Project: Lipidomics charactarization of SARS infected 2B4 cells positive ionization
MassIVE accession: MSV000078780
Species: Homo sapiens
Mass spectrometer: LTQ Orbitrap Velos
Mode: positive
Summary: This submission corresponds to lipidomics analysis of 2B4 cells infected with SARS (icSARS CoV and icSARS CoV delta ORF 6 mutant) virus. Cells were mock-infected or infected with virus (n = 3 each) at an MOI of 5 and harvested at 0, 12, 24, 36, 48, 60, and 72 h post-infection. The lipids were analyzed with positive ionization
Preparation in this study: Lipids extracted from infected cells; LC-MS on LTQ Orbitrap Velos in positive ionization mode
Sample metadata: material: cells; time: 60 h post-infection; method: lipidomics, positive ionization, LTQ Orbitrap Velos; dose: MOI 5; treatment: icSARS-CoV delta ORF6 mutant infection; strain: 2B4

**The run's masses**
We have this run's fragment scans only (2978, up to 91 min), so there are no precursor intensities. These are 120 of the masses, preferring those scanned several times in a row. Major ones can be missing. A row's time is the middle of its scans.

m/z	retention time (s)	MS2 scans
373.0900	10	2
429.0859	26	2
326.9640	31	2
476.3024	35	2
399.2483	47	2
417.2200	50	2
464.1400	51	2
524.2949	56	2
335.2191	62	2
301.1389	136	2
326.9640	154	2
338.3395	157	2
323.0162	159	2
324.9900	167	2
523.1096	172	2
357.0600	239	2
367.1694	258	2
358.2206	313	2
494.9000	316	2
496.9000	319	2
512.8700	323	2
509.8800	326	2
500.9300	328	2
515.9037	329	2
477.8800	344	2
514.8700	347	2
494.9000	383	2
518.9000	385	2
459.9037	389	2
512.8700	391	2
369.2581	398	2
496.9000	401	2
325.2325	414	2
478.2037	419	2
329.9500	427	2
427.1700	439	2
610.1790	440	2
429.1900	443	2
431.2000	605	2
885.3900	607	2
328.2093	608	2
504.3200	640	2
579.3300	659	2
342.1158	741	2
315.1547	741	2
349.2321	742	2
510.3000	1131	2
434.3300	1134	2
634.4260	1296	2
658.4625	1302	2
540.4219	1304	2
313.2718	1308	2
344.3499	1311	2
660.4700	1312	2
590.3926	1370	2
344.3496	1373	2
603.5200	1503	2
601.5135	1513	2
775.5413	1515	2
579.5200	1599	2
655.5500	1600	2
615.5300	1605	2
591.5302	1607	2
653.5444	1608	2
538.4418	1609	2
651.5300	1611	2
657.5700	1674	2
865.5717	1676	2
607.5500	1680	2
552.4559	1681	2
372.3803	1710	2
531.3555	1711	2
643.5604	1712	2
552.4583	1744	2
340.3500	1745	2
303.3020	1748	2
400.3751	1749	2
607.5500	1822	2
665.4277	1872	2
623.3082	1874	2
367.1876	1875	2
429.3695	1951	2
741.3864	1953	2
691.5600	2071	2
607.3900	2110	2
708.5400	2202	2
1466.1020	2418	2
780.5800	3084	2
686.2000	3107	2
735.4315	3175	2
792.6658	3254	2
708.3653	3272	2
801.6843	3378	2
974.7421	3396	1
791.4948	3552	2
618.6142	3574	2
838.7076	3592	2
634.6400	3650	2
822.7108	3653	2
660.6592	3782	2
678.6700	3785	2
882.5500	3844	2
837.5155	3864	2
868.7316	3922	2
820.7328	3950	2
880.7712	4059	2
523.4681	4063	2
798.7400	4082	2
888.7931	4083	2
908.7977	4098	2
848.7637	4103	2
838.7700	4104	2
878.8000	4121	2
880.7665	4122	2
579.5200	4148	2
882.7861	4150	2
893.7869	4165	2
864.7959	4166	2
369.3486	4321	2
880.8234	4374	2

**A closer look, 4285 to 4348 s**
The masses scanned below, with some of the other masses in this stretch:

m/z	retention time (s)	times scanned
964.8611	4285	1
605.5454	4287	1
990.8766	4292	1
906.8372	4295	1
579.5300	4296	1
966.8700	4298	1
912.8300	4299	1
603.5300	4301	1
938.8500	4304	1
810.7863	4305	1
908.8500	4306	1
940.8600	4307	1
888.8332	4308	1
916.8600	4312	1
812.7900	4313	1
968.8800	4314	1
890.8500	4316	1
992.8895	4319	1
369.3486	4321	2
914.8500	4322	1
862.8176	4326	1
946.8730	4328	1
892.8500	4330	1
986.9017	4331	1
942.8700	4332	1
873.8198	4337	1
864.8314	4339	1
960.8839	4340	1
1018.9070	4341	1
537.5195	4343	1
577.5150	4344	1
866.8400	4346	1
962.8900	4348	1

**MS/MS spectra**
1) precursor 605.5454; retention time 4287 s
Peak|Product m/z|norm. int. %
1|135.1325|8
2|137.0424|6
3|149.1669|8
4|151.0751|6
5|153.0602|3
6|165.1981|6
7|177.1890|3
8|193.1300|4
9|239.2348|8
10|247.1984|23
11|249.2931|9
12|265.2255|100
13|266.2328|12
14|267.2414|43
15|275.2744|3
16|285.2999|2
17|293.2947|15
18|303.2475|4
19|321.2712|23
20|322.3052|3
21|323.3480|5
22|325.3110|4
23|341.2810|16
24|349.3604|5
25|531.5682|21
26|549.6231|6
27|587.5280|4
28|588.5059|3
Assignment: Best ion formula, uncertain: C39H73O4+. A better scan would help confirm this.

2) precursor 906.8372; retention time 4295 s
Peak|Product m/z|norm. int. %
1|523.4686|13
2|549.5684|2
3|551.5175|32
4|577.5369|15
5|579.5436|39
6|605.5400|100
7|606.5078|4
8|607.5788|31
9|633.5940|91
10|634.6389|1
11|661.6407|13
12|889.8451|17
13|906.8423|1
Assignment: Best ion formula, uncertain: C57H112NO6+. A better scan would help confirm this.

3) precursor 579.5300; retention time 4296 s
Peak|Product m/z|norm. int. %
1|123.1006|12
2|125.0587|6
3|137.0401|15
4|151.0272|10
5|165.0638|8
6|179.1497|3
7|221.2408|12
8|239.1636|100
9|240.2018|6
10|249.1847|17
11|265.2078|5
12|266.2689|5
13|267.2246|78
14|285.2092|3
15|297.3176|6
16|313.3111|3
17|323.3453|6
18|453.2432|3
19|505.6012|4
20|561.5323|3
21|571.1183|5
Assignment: Composition C37H71O4+; not identified further. A better scan would help confirm this.

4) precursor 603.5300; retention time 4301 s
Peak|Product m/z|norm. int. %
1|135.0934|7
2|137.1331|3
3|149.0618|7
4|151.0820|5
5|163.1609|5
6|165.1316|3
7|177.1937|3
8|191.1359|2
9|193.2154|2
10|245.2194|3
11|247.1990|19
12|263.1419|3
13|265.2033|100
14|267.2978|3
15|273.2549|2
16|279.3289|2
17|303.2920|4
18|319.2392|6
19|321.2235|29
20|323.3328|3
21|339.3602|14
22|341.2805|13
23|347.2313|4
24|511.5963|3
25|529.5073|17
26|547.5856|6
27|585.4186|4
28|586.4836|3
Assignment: Best ion formula, uncertain: C39H71O4+.

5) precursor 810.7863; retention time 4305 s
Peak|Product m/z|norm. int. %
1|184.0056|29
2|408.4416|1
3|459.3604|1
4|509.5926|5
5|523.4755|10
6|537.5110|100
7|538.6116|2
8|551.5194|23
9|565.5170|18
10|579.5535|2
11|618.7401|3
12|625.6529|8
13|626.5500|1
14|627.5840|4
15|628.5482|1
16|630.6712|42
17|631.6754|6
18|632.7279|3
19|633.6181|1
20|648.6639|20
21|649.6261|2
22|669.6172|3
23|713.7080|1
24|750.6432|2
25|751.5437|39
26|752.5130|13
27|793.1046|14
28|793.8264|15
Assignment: Best ion formula, uncertain: C51H104NO5+.

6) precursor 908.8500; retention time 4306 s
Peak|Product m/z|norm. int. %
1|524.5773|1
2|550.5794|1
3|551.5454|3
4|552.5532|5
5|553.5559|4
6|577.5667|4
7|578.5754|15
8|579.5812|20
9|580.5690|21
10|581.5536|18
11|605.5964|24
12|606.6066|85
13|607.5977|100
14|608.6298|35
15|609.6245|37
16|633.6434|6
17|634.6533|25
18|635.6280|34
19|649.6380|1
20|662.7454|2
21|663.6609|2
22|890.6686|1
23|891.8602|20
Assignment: Best ion formula, uncertain: C57H112NO6+. The selected precursor is its M+2 isotope peak.

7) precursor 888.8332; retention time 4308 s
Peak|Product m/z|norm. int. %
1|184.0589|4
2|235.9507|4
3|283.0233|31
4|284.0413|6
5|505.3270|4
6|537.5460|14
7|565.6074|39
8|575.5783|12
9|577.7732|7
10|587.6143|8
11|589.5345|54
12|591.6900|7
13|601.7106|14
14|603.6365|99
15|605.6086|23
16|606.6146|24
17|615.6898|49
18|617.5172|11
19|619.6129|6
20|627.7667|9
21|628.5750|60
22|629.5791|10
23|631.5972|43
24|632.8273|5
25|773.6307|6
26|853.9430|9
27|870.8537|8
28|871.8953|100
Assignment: Best ion formula, uncertain: C57H110NO5+.

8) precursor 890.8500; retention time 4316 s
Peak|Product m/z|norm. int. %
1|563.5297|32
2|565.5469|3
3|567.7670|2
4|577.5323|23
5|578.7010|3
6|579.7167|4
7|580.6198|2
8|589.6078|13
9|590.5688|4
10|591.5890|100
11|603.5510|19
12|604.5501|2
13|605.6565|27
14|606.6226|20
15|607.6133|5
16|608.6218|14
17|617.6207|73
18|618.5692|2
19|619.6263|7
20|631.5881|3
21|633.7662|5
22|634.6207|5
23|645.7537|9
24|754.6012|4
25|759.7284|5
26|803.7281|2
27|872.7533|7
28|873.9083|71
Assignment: Best ion formula, uncertain: C57H112NO5+. A better scan would help confirm this. Confidence 0.73.

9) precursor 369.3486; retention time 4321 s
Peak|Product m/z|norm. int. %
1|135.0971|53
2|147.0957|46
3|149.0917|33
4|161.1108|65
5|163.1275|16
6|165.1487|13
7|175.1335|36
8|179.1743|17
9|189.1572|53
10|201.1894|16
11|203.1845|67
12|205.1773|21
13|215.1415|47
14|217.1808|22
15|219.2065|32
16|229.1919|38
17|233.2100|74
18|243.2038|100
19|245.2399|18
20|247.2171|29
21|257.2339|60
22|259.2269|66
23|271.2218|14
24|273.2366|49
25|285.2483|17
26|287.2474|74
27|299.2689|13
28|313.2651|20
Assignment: Composition C27H45+; not identified further. A better scan would help confirm this. Much of the strong signal is not assigned to this ion.

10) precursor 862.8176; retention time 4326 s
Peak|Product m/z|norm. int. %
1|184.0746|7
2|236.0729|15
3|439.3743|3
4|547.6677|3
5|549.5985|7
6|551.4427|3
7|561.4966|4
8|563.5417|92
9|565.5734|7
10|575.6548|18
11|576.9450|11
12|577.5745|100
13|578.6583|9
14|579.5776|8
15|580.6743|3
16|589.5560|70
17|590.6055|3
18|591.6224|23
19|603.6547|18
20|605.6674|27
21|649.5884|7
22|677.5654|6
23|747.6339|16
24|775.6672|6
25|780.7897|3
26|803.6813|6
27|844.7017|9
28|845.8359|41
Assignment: Best ion formula, uncertain: C55H108NO5+.

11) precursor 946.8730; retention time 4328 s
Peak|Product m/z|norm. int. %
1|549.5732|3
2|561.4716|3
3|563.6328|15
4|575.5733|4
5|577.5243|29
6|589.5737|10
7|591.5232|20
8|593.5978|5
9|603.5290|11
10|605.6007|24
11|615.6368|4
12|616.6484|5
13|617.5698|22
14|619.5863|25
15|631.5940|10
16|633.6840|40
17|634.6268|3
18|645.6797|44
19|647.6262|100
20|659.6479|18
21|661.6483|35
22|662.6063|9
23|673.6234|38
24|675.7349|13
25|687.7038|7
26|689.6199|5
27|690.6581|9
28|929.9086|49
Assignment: Composition C60H116NO6+; not identified further.

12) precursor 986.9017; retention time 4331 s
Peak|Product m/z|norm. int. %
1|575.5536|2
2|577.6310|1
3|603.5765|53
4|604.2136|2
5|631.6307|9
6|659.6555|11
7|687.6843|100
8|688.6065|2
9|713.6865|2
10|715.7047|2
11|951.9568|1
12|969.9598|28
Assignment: Best ion formula, uncertain: C63H120NO6+. A better scan would help confirm this. Confidence 0.73.

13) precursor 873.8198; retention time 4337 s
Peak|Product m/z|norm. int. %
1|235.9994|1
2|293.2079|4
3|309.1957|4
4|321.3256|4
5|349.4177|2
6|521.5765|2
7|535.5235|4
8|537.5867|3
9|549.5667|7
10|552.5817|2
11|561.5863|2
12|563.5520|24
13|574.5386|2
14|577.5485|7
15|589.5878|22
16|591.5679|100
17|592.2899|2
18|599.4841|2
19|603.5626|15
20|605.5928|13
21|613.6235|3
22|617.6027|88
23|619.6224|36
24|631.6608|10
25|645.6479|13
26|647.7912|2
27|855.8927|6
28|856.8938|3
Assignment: Best ion formula, uncertain: C57H109O5+.

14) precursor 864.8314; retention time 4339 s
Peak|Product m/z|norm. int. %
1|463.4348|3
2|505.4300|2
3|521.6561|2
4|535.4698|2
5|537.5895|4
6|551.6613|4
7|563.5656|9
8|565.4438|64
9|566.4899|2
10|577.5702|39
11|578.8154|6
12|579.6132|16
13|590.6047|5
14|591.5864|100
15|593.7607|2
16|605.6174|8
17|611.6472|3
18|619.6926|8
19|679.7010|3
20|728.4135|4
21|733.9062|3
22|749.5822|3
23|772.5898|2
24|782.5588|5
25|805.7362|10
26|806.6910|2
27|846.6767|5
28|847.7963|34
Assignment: Best ion formula, uncertain: C55H110NO5+.

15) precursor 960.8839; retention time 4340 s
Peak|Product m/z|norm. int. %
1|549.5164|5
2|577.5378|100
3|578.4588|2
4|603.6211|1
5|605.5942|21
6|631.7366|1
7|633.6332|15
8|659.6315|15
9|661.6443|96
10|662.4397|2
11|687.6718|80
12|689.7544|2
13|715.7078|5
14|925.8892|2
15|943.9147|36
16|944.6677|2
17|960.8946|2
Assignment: Composition C61H118NO6+; not identified further. Confidence 0.97. Class: Glycerolipids. A better scan would help confirm this.

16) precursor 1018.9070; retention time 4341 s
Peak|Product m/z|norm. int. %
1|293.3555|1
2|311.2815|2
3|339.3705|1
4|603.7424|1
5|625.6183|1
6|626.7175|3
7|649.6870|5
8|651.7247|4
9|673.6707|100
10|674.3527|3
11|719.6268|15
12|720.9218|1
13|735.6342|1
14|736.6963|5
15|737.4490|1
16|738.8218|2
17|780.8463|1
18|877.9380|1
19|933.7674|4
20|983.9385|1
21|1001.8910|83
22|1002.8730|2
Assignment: Best ion formula, uncertain: C67H120NO5+. Another ion of the same compound would help confirm this. Confidence 0.59.

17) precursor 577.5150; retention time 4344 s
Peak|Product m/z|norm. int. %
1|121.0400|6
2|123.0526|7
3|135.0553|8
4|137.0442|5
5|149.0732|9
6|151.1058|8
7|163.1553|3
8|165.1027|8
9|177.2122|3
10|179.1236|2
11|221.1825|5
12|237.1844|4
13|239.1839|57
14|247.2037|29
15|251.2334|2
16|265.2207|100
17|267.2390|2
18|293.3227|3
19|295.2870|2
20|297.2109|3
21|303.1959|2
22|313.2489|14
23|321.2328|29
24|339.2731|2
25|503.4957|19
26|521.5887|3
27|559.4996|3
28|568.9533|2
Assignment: Best ion formula, uncertain: C37H69O4+. A better scan would help confirm this.

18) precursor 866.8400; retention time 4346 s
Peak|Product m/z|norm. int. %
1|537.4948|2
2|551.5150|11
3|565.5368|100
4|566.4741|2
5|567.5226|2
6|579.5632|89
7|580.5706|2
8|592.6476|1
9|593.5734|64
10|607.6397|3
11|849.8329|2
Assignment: Best ion formula, uncertain: C55H110NO5+. The selected precursor is its M+2 isotope peak.

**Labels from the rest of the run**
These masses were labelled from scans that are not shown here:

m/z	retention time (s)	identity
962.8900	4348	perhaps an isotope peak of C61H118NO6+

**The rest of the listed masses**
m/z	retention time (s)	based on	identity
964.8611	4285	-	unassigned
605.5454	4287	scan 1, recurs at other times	tentatively C39H73O4+ (perhaps background, or a peak's tail)
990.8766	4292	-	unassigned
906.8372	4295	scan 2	tentatively C57H112NO6+
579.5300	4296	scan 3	probably C37H71O4+
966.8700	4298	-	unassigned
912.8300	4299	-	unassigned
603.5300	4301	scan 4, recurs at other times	tentatively C39H71O4+ (perhaps background, or a peak's tail)
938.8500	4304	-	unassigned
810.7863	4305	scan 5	tentatively C51H104NO5+
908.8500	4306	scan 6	perhaps an isotope peak of C57H112NO6+
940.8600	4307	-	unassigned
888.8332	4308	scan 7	tentatively C57H110NO5+
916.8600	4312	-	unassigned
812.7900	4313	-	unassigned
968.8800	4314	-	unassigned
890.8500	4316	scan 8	tentatively C57H112NO5+
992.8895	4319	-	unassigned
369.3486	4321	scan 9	probably C27H45+ (the spectrum may be mixed)
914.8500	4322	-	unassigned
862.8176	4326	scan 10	tentatively C55H108NO5+
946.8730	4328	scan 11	probably C60H116NO6+
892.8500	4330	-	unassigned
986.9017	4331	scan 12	tentatively C63H120NO6+
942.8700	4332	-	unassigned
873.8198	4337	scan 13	tentatively C57H109O5+
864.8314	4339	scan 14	tentatively C55H110NO5+
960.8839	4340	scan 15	probably C61H118NO6+
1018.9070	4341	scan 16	tentatively C67H120NO5+
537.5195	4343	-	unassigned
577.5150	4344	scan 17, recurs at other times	tentatively C37H69O4+ (perhaps background, or a peak's tail)
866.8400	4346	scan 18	perhaps an isotope peak of C55H110NO5+